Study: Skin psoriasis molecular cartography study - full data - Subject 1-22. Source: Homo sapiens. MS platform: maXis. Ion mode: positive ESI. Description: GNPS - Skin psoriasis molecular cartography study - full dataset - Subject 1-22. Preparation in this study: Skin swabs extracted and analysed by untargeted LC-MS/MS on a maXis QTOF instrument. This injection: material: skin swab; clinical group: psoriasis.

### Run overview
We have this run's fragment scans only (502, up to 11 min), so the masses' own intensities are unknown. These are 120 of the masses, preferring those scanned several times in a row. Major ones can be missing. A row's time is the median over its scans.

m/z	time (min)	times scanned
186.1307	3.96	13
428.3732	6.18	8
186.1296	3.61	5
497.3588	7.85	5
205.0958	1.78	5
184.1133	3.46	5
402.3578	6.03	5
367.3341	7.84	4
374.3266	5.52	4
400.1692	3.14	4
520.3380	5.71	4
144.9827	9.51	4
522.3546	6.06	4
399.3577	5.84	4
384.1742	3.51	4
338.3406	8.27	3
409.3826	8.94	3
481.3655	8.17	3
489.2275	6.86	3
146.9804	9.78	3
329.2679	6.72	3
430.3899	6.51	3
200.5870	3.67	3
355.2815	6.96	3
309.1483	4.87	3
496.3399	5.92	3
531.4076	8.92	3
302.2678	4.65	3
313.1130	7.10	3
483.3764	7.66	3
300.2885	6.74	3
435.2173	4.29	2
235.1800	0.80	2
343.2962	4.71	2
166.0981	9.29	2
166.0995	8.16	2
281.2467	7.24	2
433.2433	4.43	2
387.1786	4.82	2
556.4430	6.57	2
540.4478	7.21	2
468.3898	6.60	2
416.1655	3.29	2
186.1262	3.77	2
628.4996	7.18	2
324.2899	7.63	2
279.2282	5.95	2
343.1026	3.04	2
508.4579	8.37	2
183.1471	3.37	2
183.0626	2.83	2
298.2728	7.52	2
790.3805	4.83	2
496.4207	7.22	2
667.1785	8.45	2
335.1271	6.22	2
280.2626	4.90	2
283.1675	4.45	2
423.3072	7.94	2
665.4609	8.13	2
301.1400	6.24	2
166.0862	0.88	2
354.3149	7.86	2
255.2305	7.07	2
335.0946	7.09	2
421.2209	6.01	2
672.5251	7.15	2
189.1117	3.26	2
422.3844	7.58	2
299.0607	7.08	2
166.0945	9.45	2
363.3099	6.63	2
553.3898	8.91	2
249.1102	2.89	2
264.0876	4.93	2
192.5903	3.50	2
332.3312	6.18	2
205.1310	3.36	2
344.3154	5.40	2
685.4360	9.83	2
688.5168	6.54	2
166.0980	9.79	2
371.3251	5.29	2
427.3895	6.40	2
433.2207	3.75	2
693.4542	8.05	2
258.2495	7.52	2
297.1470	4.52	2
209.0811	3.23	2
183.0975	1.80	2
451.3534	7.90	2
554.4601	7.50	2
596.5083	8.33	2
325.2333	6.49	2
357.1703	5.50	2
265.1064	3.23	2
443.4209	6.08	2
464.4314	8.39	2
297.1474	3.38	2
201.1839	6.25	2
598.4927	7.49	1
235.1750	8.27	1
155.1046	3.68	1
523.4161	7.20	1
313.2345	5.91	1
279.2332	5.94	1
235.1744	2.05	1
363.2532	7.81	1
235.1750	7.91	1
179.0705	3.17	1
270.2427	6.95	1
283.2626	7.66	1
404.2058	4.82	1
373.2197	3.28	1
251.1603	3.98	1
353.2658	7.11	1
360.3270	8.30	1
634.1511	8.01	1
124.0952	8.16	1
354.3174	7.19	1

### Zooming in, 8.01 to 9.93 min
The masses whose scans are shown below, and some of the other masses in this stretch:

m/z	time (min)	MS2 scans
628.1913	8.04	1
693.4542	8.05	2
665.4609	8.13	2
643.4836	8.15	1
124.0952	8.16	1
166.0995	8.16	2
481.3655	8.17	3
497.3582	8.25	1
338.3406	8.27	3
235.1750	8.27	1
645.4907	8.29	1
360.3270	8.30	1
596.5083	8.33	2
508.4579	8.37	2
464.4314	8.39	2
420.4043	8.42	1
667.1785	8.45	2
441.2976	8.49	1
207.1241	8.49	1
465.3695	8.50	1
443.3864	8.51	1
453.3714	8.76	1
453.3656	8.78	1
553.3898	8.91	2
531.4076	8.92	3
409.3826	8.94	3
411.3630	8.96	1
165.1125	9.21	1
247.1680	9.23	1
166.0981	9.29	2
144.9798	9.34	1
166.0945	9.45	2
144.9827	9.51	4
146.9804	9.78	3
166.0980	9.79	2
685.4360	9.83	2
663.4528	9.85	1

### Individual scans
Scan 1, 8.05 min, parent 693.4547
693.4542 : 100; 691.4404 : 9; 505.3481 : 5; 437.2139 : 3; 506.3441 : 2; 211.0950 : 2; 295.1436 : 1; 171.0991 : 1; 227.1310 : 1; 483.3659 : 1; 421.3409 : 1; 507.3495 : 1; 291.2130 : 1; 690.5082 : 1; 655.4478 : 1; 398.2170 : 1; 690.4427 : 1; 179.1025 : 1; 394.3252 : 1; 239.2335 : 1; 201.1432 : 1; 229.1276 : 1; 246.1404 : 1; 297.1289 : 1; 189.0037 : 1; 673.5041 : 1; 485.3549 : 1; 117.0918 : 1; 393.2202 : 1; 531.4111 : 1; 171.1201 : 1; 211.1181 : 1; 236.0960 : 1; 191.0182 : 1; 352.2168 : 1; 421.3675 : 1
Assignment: Composition C37H66NaO10+; not identified further. A better scan would help confirm this.
Peak formulas, by exact mass: 117.0918 = C6H13O2+ | 171.0991 = C7H16NaO3+ | 189.0037 = C6H5O7+ | 191.0182 = C6H7O7+ | 211.1181 = C8H19O6+ | 421.3409 = C28H46NaO+ | 437.2139 = C21H34NaO8+ | 693.4542 = C37H66NaO10+ (precursor)

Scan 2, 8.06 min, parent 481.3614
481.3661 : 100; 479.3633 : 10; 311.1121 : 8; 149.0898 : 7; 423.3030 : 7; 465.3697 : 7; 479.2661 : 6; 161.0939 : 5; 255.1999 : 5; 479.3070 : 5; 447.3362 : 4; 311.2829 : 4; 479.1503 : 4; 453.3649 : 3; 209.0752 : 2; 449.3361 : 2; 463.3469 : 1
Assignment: Mass differences fit CO to 453.3649, CH4O to 449.3361. Formula: undetermined. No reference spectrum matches.

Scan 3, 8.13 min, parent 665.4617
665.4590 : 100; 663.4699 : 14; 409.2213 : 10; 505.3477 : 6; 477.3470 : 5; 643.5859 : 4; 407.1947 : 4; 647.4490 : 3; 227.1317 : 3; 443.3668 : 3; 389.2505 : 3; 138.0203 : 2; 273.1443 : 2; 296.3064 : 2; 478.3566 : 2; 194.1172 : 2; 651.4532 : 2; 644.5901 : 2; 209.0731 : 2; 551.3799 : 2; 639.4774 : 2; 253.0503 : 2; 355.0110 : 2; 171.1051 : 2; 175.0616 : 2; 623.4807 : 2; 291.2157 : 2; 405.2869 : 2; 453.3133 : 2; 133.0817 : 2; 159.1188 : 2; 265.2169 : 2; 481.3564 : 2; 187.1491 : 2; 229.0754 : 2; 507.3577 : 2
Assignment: Best ion formula, uncertain: C36H66NaO9+. This ion alone may not settle the call.

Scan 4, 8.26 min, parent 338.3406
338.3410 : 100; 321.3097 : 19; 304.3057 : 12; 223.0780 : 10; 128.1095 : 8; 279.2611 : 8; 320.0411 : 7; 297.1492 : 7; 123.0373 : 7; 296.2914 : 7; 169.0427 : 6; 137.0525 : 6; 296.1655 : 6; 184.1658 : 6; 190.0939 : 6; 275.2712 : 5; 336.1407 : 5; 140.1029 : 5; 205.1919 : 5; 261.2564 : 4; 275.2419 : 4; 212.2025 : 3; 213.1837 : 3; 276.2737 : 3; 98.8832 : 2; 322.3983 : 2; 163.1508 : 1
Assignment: Best ion formula, uncertain: C22H44NO+.

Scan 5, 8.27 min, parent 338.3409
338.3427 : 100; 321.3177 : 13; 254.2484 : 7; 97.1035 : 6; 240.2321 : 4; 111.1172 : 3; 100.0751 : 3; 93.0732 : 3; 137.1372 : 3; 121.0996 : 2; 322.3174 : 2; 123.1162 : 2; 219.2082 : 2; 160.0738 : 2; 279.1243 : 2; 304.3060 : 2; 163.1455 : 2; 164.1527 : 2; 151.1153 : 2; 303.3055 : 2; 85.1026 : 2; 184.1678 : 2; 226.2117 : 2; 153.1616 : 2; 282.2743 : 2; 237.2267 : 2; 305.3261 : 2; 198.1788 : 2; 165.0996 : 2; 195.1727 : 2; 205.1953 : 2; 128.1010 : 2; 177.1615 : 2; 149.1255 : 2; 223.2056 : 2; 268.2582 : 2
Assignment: Composition C22H44NO+; not identified further.

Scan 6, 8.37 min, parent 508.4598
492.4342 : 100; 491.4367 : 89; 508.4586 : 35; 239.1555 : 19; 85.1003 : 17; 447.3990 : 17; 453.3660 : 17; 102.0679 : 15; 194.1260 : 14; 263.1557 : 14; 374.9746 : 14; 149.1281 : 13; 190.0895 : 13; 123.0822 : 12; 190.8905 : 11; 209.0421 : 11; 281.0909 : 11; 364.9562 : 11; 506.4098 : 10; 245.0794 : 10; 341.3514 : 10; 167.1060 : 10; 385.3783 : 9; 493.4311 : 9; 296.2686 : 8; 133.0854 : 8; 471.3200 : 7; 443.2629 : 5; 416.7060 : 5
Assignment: Best ion formula, uncertain: C28H62NO6+. A better scan would help confirm this.

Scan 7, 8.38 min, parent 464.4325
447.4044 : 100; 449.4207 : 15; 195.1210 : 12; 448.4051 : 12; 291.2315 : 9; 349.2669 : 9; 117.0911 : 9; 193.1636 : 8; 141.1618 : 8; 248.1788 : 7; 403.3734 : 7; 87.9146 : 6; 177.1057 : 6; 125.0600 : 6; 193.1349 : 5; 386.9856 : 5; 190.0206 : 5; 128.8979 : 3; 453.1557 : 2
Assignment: Ion C26H58NO5+, likely [M+NH4]+ of C26H54O5; structure open. A better scan would help confirm this.
Chance of each structure for C26H54O5 [M+NH4]+: 31% 2-[2-[2-(2-octadecoxyethoxy)ethoxy]ethoxy]ethanol, CCCCCCCCCCCCCCCCCCOCCOCCOCCOCCO | 69% none of these
Peak formulas, by exact mass: 117.0911 = C6H13O2+ | 125.0600 = C7H9O2+ | 195.1210 = C8H19O5+ | 447.4044 = C26H55O5+

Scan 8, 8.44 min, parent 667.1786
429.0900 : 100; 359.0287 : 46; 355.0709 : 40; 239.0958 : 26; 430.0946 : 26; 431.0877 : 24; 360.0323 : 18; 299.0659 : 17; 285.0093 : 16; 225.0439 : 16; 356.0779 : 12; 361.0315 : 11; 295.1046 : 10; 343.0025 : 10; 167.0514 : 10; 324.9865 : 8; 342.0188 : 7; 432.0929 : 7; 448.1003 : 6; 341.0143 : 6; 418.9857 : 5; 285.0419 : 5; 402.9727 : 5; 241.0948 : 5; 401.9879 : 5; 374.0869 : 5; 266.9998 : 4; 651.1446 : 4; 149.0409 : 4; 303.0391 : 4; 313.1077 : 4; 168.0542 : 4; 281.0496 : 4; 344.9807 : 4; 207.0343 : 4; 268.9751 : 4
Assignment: Reads as siloxane background ion.

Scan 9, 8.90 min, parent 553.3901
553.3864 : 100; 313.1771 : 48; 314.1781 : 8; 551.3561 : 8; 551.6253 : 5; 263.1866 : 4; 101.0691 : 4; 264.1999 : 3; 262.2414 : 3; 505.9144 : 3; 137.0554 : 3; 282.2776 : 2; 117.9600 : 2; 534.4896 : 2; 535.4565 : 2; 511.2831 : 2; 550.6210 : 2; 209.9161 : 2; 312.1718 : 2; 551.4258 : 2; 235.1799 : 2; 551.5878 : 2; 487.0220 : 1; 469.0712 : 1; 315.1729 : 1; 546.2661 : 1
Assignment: [M+Na]+ of C33H54O5; a weak lead is vitamin e succinate, Cc1c(C)c2c(c(C)c1OC(=O)CCC(=O)O)CCC(C)(CCCC(C)CCCC(C)CCCC(C)C)O2 or something close to it. A better scan would help confirm this.
Peak formulas, by exact mass: 263.1866 = C13H27O5+ | 553.3864 = C33H54NaO5+ (precursor)

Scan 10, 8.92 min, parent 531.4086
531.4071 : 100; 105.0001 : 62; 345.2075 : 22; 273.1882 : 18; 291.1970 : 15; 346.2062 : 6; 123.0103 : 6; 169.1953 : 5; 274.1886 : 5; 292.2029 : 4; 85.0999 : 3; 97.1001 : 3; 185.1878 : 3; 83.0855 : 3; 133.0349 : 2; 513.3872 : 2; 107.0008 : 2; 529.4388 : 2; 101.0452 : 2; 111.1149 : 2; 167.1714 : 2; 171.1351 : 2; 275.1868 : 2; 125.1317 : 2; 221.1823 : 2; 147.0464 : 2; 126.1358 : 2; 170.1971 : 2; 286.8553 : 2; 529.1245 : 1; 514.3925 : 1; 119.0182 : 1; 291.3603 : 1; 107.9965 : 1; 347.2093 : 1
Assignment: Elutes with scan 9, and together they fit one molecule, C33H54O5, as [M+Na]+ there and [M+H]+ here. Going by this scan only: C30H58O5S, [M+H]+: CCCCCCCCCCCCOC(=O)CCSCCC(=O)OCCCCCCC(O)CCCCC or an isomer (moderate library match). Chain, branch and double-bond positions are not determined.
Peak formulas, by exact mass: 83.0855 = C6H11+ | 85.0999 = C6H13+ | 97.1001 = C7H13+ | 105.0001 = C3H5O2S+ | 123.0103 = C3H7O3S+ | 125.1317 = C9H17+ | 169.1953 = C12H25+ | 273.1882 = C15H29O2S+ | 345.2075 = C18H33O4S+ | 531.4071 = C30H59O5S+ (precursor)

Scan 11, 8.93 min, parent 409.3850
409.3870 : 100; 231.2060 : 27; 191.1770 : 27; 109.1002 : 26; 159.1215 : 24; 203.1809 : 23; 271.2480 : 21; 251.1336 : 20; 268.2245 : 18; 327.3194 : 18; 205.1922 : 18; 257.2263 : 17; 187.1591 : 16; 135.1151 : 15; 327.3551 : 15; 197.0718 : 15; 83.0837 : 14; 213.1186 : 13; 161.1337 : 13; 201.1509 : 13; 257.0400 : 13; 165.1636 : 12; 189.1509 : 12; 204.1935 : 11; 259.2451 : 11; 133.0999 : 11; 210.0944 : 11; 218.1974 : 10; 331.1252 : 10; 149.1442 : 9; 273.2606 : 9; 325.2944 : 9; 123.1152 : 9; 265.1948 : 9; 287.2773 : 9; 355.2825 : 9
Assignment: By mass alone: 165.1636 C12H21+. Formula: undetermined. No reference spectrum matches.

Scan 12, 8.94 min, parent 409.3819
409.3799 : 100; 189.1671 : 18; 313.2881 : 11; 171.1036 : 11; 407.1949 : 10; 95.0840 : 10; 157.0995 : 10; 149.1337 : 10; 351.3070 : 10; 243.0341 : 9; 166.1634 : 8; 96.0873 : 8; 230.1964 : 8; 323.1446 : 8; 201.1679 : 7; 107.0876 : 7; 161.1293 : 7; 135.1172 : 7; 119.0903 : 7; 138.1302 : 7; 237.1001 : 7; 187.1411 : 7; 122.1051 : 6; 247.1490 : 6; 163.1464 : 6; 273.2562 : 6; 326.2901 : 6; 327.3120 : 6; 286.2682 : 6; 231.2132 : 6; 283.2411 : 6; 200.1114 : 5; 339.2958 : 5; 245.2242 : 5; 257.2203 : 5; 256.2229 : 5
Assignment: Best ion formula, uncertain: C30H49+. The call may need more than this one scan.

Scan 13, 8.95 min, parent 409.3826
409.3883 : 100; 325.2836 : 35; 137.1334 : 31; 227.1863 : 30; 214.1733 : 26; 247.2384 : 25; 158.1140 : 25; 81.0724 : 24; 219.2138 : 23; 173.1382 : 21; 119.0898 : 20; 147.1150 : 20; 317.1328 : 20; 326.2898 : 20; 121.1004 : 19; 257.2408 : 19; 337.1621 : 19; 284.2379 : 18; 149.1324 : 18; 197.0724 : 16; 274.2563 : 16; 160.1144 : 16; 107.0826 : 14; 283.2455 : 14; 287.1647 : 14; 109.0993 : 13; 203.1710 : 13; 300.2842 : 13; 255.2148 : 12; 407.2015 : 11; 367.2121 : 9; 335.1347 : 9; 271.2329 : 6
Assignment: By mass alone: 173.1382 C7H17N4O+, 149.1324 C11H17+, 137.1334 C10H17+. Formula: undetermined. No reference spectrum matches.

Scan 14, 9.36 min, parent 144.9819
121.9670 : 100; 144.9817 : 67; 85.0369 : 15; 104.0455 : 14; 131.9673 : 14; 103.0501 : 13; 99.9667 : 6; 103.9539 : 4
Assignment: Best ion formula, uncertain: C5H2N2NaS+. A better scan would help confirm this. Some main peaks are unassigned, so the spectrum may be mixed.

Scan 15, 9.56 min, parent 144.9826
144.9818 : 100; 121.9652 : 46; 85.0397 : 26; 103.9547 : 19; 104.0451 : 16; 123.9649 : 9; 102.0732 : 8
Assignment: Reads as inorganic or metal-containing ion.

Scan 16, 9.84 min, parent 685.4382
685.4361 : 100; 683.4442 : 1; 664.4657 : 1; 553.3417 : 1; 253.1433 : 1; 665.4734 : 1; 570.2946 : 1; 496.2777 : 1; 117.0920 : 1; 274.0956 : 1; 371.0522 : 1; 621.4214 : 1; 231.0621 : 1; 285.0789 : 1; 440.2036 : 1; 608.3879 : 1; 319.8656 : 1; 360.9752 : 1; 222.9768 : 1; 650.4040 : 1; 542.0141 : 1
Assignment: Best ion formula, uncertain: C42H63NaO4P+. This ion alone may not settle the call.

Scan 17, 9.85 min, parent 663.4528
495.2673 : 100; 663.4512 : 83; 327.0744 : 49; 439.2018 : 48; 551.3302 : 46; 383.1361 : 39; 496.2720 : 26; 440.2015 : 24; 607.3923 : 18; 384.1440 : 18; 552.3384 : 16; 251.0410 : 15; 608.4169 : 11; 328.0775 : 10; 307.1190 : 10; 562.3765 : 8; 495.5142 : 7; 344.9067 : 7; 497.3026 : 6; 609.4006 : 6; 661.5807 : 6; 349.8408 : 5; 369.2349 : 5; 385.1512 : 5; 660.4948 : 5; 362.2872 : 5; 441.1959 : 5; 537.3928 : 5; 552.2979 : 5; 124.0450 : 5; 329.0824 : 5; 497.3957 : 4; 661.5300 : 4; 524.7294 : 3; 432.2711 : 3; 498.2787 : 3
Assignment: Likely Tris(2,4-di-tert-butylphenyl)phosphate, CC(C)(C)c1ccc(OP(=O)(Oc2ccc(C(C)(C)C)cc2C(C)(C)C)Oc2ccc(C(C)(C)C)cc2C(C)(C)C)c(C(C)(C)C)c1 (C42H63O4P, [M+H]+).
Chance of each structure for C42H63O4P [M+H]+: 80% Tris(2,4-di-tert-butylphenyl)phosphate, CC(C)(C)c1ccc(OP(=O)(Oc2ccc(C(C)(C)C)cc2C(C)(C)C)Oc2ccc(C(C)(C)C)cc2C(C)(C)C)c(C(C)(C)C)c1 | 20% none of these
Peak formulas, by exact mass: 439.2018 = C26H32O4P+ | 495.2673 = C30H40O4P+ | 551.3302 = C34H48O4P+ | 552.3384 = C34H49O4P+• | 607.3923 = C38H56O4P+ | 663.4512 = C42H64O4P+ (precursor)

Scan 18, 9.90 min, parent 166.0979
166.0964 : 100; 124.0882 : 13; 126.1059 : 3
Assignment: Best ion formula, uncertain: C8H12N3O+. A better scan would help confirm this.

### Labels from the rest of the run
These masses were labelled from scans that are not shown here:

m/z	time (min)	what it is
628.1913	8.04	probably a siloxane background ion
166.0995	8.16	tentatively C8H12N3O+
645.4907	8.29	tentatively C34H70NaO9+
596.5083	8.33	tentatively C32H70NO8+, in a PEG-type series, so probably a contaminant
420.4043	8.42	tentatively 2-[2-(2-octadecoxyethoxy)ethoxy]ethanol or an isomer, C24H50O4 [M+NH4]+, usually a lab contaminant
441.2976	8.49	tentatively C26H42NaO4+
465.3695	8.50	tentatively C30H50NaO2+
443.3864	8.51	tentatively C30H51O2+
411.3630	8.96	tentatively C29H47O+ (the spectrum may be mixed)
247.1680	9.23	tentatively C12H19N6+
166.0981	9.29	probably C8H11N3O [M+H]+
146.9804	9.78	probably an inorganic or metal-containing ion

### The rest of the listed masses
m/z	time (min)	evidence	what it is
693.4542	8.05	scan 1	probably C37H66NaO10+
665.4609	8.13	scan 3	tentatively C36H66NaO9+
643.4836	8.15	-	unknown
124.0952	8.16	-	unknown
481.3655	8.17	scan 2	unknown
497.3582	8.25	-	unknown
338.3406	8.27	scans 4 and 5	tentatively C22H44NO+
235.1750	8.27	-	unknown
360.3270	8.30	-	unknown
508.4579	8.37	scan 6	tentatively C28H62NO6+, in a PEG-type series, so probably a contaminant
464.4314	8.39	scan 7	probably C26H54O5 [M+NH4]+, in a PEG-type series, so probably a contaminant
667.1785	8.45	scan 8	probably a siloxane background ion
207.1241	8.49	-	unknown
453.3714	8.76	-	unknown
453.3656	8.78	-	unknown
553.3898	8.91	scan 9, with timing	tentatively vitamin e succinate or an isomer, C33H54O5 [M+Na]+, though it may just be [M+Na]+ of the molecule that gives 531.4076 (tentatively CCCCCCCCCCCCOC(=O)CCSCCC(=O)OCCCCCCC(O)CCCCC or an isomer), usually a lab contaminant
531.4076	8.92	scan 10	tentatively CCCCCCCCCCCCOC(=O)CCSCCC(=O)OCCCCCCC(O)CCCCC or an isomer, C30H58O5S [M+H]+, usually a lab contaminant
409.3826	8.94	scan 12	tentatively C30H49+
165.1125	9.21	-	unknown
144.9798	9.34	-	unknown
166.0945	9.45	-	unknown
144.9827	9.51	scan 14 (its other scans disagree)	tentatively C5H2N2NaS+ (the spectrum may be mixed)
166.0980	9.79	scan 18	tentatively C8H12N3O+
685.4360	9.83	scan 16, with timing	probably [M+Na]+ of the molecule that gives 663.4528 (likely Tris(2,4-di-tert-butylphenyl)phosphate), usually a lab contaminant
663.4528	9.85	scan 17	likely Tris(2,4-di-tert-butylphenyl)phosphate, C42H63O4P [M+H]+, usually a lab contaminant

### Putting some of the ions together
- At 9.85 min, 2 masses probably come from one molecule, likely Tris(2,4-di-tert-butylphenyl)phosphate (C42H63O4P), usually a lab contaminant: 663.4528 [M+H]+ and 685.4360 [M+Na]+.